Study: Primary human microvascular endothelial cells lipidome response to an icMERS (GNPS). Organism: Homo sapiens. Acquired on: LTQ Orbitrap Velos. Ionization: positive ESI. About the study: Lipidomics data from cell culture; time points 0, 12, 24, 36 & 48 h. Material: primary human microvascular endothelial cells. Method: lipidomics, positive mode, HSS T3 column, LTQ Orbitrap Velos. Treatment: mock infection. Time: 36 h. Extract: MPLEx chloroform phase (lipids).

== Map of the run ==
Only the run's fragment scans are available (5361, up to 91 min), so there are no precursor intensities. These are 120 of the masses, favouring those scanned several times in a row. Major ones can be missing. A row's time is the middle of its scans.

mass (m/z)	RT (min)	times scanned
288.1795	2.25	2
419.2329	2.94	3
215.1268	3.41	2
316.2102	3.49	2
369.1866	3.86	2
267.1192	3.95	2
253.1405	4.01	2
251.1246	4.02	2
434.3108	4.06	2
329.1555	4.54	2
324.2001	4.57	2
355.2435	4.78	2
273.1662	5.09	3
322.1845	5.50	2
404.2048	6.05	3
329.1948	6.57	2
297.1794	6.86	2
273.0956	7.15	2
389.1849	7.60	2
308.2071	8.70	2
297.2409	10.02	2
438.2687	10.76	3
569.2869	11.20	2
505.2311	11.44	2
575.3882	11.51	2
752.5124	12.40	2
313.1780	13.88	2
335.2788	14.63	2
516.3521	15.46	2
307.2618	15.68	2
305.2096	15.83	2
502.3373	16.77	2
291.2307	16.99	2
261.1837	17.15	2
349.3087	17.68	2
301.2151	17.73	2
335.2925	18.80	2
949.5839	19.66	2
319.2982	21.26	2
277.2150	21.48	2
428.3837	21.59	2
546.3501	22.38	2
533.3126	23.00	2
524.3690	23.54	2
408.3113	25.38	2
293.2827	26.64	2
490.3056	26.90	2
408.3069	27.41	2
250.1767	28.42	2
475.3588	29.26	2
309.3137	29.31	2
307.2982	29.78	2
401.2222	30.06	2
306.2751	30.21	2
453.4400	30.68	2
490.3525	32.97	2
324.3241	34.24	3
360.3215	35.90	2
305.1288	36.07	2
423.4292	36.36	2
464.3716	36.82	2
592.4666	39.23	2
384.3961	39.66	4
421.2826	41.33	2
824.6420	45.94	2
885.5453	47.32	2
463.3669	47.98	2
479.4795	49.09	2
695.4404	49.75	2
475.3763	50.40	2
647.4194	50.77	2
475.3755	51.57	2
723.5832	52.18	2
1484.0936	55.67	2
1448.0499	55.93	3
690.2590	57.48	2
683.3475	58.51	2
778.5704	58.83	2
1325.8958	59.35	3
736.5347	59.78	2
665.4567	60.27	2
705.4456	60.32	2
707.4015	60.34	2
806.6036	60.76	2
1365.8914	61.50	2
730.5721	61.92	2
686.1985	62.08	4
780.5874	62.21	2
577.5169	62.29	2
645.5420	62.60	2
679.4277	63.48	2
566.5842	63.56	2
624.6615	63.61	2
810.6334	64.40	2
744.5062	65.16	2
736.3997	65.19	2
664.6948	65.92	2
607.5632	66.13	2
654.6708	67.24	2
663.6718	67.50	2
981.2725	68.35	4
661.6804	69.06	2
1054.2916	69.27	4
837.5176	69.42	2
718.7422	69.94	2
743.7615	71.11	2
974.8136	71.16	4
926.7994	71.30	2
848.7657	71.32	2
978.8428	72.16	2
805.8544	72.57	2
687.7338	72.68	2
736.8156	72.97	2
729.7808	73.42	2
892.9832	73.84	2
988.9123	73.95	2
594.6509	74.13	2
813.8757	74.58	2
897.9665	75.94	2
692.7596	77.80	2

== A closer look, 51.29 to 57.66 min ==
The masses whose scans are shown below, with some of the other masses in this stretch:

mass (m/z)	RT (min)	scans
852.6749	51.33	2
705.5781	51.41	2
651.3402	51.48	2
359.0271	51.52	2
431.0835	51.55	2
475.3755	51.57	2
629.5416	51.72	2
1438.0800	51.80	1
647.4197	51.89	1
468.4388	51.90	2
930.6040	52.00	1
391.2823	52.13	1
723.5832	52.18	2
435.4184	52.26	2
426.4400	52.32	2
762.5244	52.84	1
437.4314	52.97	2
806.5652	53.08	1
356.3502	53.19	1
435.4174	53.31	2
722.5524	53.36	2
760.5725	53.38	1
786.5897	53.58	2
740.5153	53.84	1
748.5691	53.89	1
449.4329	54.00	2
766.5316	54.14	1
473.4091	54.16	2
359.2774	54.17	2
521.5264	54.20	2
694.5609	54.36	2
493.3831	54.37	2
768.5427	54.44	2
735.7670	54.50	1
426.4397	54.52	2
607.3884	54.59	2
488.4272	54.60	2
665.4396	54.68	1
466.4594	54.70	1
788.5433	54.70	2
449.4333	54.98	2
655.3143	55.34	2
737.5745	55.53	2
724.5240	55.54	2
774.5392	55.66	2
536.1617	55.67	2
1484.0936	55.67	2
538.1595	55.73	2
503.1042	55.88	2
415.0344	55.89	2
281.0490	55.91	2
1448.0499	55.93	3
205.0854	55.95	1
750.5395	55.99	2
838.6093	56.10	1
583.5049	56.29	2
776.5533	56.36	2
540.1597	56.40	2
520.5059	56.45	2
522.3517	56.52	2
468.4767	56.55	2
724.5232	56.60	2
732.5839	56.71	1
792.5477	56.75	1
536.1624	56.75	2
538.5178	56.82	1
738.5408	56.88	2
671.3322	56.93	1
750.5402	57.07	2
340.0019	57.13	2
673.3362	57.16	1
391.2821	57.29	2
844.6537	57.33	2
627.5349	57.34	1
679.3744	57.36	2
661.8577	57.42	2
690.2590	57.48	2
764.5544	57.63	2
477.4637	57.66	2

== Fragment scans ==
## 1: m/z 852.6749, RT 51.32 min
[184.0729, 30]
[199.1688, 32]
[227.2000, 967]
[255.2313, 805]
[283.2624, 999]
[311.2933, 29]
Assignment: Ion C46H94NO12+, likely [M+NH4]+ of C46H90O12; structure open. Estimated probability 0.93.
Peak formulas, by exact mass:
227.2000: C14H27O2+
255.2313: C16H31O2+
283.2624: C18H35O2+
Chance of each structure for C46H90O12 [M+NH4]+:
CCCCCCCCCCCCCCCC(=O)OCCOCCOCCOCCOCCOCCOCCOCCOCCOC(=O)CCCCCCCCCCC, p=0.48
CCCCCCCCCCCCCC(=O)OCCOCCOCCOCCOCCOCCOCCOCCOCCOC(=O)CCCCCCCCCCCCC (in silico), p=0.06
other, p=0.46

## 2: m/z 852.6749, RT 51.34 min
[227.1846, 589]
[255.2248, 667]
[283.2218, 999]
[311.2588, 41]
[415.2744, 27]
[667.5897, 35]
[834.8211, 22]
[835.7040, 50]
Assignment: Ion formula C46H94NO12+; adduct and structure open. This scan alone may not settle the call. Some main peaks are unassigned, so the spectrum may be mixed.

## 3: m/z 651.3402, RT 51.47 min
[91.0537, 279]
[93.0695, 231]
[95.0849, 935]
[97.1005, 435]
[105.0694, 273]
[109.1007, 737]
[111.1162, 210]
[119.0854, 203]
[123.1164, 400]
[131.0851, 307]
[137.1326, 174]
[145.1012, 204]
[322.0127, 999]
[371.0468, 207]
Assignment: Low-mass fragments fit 145.1012 C11H13+, 137.1326 C10H17+, 131.0851 C10H11+, 123.1164 C9H15+, 119.0854 C9H11+, 111.1162 C8H15+, 109.1007 C8H13+, 105.0694 C8H9+, 97.1005 C7H13+, 95.0849 C7H11+, 93.0695 C7H9+, 91.0537 C7H7+. Commonly read as 91.0537 (benzyl or tropylium), though other structures fit.

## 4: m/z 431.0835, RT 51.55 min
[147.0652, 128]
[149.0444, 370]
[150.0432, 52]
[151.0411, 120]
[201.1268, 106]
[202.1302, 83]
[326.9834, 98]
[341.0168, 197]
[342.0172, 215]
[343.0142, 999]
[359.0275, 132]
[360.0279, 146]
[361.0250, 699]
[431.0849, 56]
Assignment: Likely metal adduct ion. Estimated probability 0.54.

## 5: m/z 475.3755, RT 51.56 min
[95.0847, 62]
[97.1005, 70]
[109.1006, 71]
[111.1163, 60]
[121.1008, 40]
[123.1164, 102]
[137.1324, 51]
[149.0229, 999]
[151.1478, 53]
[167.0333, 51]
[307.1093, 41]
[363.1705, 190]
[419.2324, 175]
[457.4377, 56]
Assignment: Ion C30H51O4+, likely [M+H]+ of C30H50O4; structure open. Estimated probability 0.88.
Peak formulas, by exact mass:
95.0847: C7H11+
97.1005: C7H13+
109.1006: C8H13+
111.1163: C8H15+
123.1164: C9H15+
137.1324: C10H17+
149.0229: C8H5O3+
151.1478: C11H19+
167.0333: C8H7O4+
Chance of each structure for C30H50O4 [M+H]+:
Diundecyl phthalate, CCCCCCCCCCCOC(=O)c1ccccc1C(=O)OCCCCCCCCCCC, p=0.08
2-docosoxycarbonylbenzoic acid, CCCCCCCCCCCCCCCCCCCCCCOC(=O)c1ccccc1C(=O)O, p=0.06
other, p=0.86

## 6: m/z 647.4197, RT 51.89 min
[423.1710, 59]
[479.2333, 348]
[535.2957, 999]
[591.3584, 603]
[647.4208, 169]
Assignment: Ranked ion formulas (unconfirmed): C41H60O4P+, score 0.35; C30H63O14+, score 0.14. Losses from the precursor: C4H8 to 591.3584.

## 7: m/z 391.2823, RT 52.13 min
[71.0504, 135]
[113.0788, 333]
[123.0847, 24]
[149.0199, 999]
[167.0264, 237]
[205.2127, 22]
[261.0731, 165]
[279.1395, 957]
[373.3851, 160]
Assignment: Best ion formula, uncertain: C24H39O4+. This scan alone may not settle the call. Some main peaks are unassigned, so the spectrum may be mixed.

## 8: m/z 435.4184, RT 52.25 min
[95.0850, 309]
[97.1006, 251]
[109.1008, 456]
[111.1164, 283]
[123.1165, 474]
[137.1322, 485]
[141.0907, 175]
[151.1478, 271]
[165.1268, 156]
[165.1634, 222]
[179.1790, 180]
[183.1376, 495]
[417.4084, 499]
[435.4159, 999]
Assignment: Ion formula C29H55O2+; adduct and structure open. Estimated probability 0.93.
Peak formulas, by exact mass:
95.0850: C7H11+
97.1006: C7H13+
109.1008: C8H13+
111.1164: C8H15+
123.1165: C9H15+
137.1322: C10H17+
141.0907: C8H13O2+
151.1478: C11H19+
165.1268: C11H17O+
165.1634: C12H21+
179.1790: C13H23+
183.1376: C11H19O2+
417.4084: C29H53O+ (loss of H2O)
435.4159: C29H55O2+ precursor

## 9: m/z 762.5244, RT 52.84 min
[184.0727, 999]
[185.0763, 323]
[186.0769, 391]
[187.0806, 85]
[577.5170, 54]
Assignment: Ion C40H77NO10P+, likely [M+H]+ of C40H76NO10P; structure open. Estimated probability 0.97.
Peak formulas, by exact mass:
184.0727: C5H15NO4P+
577.5170: C37H69O4+

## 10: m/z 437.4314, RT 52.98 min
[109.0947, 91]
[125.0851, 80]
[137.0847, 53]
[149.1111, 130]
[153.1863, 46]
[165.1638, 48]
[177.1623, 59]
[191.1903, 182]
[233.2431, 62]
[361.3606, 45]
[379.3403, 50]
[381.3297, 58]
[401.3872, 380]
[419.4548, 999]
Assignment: Ion formula C29H57O2+; adduct and structure open. This scan alone may not settle the call. Some main peaks are unassigned, so the spectrum may be mixed.

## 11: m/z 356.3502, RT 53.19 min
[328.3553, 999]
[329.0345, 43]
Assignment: Ion formula C22H46NO2+; adduct and structure open. Estimated probability 1.00.
Peak formulas, by exact mass:
328.3553: C21H46NO+ (loss of CO)

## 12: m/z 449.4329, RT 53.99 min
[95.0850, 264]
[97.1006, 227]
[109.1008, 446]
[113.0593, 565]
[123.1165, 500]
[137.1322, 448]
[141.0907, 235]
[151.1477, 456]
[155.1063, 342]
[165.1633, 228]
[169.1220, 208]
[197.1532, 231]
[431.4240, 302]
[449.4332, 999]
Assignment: Formula only (level 4): ion C30H57O2+; adduct uncertain.
Peak formulas, by exact mass:
95.0850: C7H11+
97.1006: C7H13+
109.1008: C8H13+
113.0593: C6H9O2+
123.1165: C9H15+
137.1322: C10H17+
141.0907: C8H13O2+
151.1477: C11H19+
155.1063: C9H15O2+
165.1633: C12H21+
169.1220: C10H17O2+
197.1532: C12H21O2+
431.4240: C30H55O+ (loss of H2O)
449.4332: C30H57O2+ precursor

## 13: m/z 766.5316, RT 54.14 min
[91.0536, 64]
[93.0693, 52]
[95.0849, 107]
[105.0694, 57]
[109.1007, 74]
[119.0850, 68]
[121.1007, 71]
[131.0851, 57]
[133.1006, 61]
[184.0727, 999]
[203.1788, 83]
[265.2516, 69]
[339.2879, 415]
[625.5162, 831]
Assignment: Ion formula C43H77NO8P+; adduct and structure open. Estimated probability 1.00.
Peak formulas, by exact mass:
91.0536: C7H7+
93.0693: C7H9+
95.0849: C7H11+
105.0694: C8H9+
109.1007: C8H13+
119.0850: C9H11+
121.1007: C9H13+
131.0851: C10H11+
133.1006: C10H13+
184.0727: C5H15NO4P+
203.1788: C15H23+
265.2516: C18H33O+
339.2879: C21H39O3+
625.5162: C41H69O4+

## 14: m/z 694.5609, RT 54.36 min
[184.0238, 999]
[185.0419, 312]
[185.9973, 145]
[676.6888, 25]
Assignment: Ranked ion formulas (unconfirmed): C38H80NO7S+, score 0.12.

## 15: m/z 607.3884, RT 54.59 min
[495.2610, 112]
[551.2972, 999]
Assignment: Best ion formula, uncertain: C38H56O4P+. This scan alone may not settle the call. Some main peaks are unassigned, so the spectrum may be mixed.

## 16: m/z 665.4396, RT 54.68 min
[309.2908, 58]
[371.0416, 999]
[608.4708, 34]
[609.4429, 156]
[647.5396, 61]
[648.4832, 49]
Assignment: Best ion formula, uncertain: C39H58FN4O4+. This scan alone may not settle the call. Some main peaks are unassigned, so the spectrum may be mixed.

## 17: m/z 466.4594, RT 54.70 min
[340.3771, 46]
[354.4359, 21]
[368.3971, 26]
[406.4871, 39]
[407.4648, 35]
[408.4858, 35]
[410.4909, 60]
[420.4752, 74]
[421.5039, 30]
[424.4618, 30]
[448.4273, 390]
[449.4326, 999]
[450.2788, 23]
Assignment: Best ion formula, uncertain: C30H60NO2+. Estimated probability 0.89.
Peak formulas, by exact mass:
449.4326: C30H57O2+ (loss of NH3)

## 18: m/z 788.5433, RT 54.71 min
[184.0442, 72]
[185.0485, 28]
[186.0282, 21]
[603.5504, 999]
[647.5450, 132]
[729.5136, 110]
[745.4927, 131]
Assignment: Likely the lipid PS 36:2 (C42H78NO10P, [M+H]+). This scan alone may not settle the call. Estimated probability 0.83.
Peak formulas, by exact mass:
184.0442: C4H10NO7+

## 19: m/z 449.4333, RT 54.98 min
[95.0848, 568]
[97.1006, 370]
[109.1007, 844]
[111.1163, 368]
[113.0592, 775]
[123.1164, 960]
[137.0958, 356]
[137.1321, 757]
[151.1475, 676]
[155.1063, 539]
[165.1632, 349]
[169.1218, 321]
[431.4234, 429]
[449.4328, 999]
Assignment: The ion is best explained as C30H57O2+.
Peak formulas, by exact mass:
95.0848: C7H11+
97.1006: C7H13+
109.1007: C8H13+
111.1163: C8H15+
113.0592: C6H9O2+
123.1164: C9H15+
137.0958: C9H13O+
137.1321: C10H17+
151.1475: C11H19+
155.1063: C9H15O2+
165.1632: C12H21+
169.1218: C10H17O2+
431.4234: C30H55O+ (loss of H2O)
449.4328: C30H57O2+ precursor

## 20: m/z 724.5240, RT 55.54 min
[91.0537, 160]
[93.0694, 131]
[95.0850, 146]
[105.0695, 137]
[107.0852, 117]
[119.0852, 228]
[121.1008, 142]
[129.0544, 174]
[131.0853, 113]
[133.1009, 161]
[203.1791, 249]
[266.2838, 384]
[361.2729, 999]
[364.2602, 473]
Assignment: Ion formula C41H75NO7P+; adduct and structure open. Estimated probability 1.00. Likely class: Glycerophospholipids.
Peak formulas, by exact mass:
91.0537: C7H7+
93.0694: C7H9+
95.0850: C7H11+
105.0695: C8H9+
107.0852: C8H11+
119.0852: C9H11+
121.1008: C9H13+
129.0544: C6H9O3+
131.0853: C10H11+
133.1009: C10H13+
203.1791: C15H23+
266.2838: C18H36N+
361.2729: C23H37O3+
364.2602: C18H39NO4P+

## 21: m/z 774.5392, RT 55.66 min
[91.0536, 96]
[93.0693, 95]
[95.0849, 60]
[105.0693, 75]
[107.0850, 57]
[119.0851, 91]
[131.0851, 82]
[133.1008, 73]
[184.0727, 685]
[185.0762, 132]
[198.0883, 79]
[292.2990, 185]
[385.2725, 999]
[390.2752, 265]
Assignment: Ion formula C45H77NO7P+; adduct and structure open. Estimated probability 1.00.
Peak formulas, by exact mass:
91.0536: C7H7+
93.0693: C7H9+
95.0849: C7H11+
105.0693: C8H9+
107.0850: C8H11+
119.0851: C9H11+
131.0851: C10H11+
133.1008: C10H13+
184.0727: C5H15NO4P+
198.0883: C6H17NO4P+
292.2990: C20H38N+
385.2725: C25H37O3+
390.2752: C20H41NO4P+

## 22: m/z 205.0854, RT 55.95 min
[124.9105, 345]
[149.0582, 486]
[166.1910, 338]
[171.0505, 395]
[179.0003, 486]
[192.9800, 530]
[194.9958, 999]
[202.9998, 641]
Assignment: Best ion formula, uncertain: C12H13O3+. This scan alone may not settle the call.

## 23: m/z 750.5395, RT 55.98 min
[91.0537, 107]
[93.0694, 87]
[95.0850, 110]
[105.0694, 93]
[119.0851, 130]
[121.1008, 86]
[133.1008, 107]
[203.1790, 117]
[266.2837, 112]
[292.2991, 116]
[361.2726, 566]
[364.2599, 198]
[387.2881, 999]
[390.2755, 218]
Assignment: Ion formula C43H77NO7P+; adduct and structure open. Estimated probability 1.00.
Peak formulas, by exact mass:
91.0537: C7H7+
93.0694: C7H9+
95.0850: C7H11+
105.0694: C8H9+
119.0851: C9H11+
121.1008: C9H13+
133.1008: C10H13+
203.1790: C15H23+
266.2837: C18H36N+
292.2991: C20H38N+
361.2726: C23H37O3+
364.2599: C18H39NO4P+
387.2881: C25H39O3+
390.2755: C20H41NO4P+

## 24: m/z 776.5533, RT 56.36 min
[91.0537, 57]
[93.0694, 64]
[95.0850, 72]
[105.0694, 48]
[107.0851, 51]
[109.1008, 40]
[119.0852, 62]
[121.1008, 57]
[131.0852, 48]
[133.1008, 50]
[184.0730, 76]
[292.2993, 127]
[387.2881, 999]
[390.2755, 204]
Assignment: Ion formula C45H79NO7P+; adduct and structure open. Estimated probability 1.00. Likely class: Glycerophospholipids.
Peak formulas, by exact mass:
91.0537: C7H7+
93.0694: C7H9+
95.0850: C7H11+
105.0694: C8H9+
107.0851: C8H11+
109.1008: C8H13+
119.0852: C9H11+
121.1008: C9H13+
131.0852: C10H11+
133.1008: C10H13+
184.0730: C5H15NO4P+
292.2993: C20H38N+
387.2881: C25H39O3+
390.2755: C20H41NO4P+

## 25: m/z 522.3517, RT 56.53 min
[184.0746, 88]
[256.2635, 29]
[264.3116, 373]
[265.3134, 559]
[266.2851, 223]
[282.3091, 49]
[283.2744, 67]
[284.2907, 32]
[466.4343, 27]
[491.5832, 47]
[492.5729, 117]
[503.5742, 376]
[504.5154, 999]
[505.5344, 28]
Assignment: Best ion formula, uncertain: C26H53NO7P+. Some main peaks are unassigned, so the spectrum may be mixed.

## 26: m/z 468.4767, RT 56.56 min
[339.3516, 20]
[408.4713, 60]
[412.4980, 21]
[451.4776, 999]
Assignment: Best ion formula, uncertain: C30H62NO2+. This scan alone may not settle the call.

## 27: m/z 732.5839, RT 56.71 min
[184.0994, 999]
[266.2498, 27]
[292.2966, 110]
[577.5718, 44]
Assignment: Best ion formula, uncertain: C41H83NO7P+. This scan alone may not settle the call.

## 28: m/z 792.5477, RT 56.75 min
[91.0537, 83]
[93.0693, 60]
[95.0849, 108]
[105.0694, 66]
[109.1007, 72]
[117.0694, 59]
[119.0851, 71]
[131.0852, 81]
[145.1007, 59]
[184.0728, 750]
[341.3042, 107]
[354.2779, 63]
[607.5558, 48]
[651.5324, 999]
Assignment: Ion formula C45H79NO8P+; adduct and structure open. Estimated probability 1.00. Likely class: Glycerophospholipids.
Peak formulas, by exact mass:
91.0537: C7H7+
93.0693: C7H9+
95.0849: C7H11+
105.0694: C8H9+
109.1007: C8H13+
117.0694: C9H9+
119.0851: C9H11+
131.0852: C10H11+
145.1007: C11H13+
184.0728: C5H15NO4P+
341.3042: C21H41O3+
354.2779: C24H36NO+
651.5324: C43H71O4+

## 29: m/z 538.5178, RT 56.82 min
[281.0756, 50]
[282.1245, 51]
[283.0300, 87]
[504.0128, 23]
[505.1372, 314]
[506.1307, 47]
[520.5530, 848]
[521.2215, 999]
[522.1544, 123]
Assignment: Best ion formula, uncertain: C34H68NO3+. This scan alone may not settle the call. Some main peaks are unassigned, so the spectrum may be mixed.

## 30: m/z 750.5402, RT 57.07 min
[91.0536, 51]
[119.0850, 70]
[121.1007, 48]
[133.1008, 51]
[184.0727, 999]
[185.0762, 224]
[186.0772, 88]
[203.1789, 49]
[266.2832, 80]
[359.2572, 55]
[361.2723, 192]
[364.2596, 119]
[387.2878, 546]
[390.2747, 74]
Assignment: Ion formula C43H77NO7P+; adduct and structure open. Estimated probability 0.95.
Peak formulas, by exact mass:
91.0536: C7H7+
119.0850: C9H11+
121.1007: C9H13+
133.1008: C10H13+
184.0727: C5H15NO4P+
203.1789: C15H23+
266.2832: C18H36N+
359.2572: C23H35O3+
361.2723: C23H37O3+
364.2596: C18H39NO4P+
387.2878: C25H39O3+
390.2747: C20H41NO4P+

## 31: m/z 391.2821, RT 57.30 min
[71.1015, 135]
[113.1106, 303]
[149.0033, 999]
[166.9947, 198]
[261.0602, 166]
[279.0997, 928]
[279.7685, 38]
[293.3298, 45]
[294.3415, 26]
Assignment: Best ion formula, uncertain: C24H39O4+. This scan alone may not settle the call. Some main peaks are unassigned, so the spectrum may be mixed.

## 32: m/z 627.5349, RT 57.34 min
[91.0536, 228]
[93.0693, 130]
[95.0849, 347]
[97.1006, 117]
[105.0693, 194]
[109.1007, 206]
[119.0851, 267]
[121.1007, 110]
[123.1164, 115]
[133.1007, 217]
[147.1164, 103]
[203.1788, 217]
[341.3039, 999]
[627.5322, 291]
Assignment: Ion C41H71O4+, likely [M+H-H2O]+ of C41H72O5; structure open. Estimated probability 0.95.
Peak formulas, by exact mass:
91.0536: C7H7+
93.0693: C7H9+
95.0849: C7H11+
97.1006: C7H13+
105.0693: C8H9+
109.1007: C8H13+
119.0851: C9H11+
121.1007: C9H13+
123.1164: C9H15+
133.1007: C10H13+
147.1164: C11H15+
203.1788: C15H23+
341.3039: C21H41O3+
627.5322: C41H71O4+ precursor

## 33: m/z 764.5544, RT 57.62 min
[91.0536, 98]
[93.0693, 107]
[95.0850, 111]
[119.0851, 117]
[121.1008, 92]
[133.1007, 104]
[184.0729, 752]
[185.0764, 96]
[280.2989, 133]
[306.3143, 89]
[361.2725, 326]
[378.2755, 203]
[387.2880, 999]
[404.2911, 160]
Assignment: Lipid: PC O-36:6 (C44H78NO7P, [M+H]+). Sum composition; the individual chains are not resolved.
Peak formulas, by exact mass:
91.0536: C7H7+
93.0693: C7H9+
95.0850: C7H11+
119.0851: C9H11+
121.1008: C9H13+
133.1007: C10H13+
184.0729: C5H15NO4P+
280.2989: C19H38N+
306.3143: C21H40N+
361.2725: C23H37O3+
378.2755: C19H41NO4P+
387.2880: C25H39O3+
404.2911: C21H43NO4P+

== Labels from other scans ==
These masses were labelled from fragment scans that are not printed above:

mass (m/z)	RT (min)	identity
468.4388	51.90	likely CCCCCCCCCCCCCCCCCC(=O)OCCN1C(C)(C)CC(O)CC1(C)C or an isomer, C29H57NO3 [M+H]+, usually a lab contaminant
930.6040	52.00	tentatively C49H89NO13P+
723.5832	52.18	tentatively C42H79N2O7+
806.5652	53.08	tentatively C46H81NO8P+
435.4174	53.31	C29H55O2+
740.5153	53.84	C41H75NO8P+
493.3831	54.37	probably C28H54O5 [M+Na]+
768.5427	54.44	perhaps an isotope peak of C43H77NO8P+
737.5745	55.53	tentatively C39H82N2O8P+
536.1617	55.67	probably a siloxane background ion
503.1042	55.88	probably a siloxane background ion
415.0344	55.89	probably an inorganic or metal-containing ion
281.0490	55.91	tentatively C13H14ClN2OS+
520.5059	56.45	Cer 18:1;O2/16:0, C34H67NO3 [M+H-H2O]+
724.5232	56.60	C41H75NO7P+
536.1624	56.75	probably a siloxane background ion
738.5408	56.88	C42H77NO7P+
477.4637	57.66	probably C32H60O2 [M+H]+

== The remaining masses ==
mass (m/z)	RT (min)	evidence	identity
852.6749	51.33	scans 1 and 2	probably C46H90O12 [M+NH4]+
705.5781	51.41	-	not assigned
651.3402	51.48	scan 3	not assigned
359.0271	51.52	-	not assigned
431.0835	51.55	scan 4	probably a metal adduct ion
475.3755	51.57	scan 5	probably C30H50O4 [M+H]+
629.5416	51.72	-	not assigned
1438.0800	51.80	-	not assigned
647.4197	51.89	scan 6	not assigned
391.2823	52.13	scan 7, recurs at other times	tentatively C24H39O4+ (the spectrum may be mixed) (perhaps background, or a peak's tail)
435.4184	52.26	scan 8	C29H55O2+
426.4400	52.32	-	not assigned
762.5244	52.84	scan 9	probably C40H76NO10P [M+H]+
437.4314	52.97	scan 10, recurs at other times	probably C29H57O2+ (the spectrum may be mixed) (perhaps background, or a peak's tail)
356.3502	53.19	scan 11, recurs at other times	C22H46NO2+ (perhaps background, or a peak's tail)
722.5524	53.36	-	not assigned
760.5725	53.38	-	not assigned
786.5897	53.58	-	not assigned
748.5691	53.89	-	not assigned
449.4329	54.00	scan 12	C30H57O2+
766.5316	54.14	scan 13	C43H77NO8P+
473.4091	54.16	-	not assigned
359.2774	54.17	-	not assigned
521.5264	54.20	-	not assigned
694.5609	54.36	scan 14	not assigned
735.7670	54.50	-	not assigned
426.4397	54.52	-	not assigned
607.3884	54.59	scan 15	tentatively C38H56O4P+ (the spectrum may be mixed)
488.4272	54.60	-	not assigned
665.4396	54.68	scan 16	tentatively C39H58FN4O4+ (the spectrum may be mixed)
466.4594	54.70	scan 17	tentatively C30H60NO2+
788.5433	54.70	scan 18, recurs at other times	likely PS 36:2, C42H78NO10P [M+H]+ (perhaps background, or a peak's tail)
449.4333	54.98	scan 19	C30H57O2+
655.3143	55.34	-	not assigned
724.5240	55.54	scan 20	C41H75NO7P+
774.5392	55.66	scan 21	C45H77NO7P+
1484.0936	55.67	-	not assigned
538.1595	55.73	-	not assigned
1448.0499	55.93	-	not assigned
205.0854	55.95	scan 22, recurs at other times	tentatively C12H13O3+ (perhaps background, or a peak's tail)
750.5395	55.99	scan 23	C43H77NO7P+
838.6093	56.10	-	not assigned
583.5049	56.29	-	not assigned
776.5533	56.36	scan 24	C45H79NO7P+
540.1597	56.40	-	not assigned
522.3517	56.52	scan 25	tentatively C26H53NO7P+ (the spectrum may be mixed)
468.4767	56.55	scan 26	tentatively C30H62NO2+
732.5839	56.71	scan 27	tentatively C41H83NO7P+
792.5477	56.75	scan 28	C45H79NO8P+
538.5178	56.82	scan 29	tentatively C34H68NO3+ (the spectrum may be mixed)
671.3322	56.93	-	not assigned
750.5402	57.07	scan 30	C43H77NO7P+
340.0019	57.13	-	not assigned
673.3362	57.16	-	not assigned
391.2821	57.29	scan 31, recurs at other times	tentatively C24H39O4+ (the spectrum may be mixed) (perhaps background, or a peak's tail)
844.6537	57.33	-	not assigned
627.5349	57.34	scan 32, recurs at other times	probably C41H72O5 [M+H-H2O]+ (perhaps background, or a peak's tail)
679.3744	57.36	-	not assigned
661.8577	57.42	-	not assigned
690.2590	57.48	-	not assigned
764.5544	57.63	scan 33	PC O-36:6, C44H78NO7P [M+H]+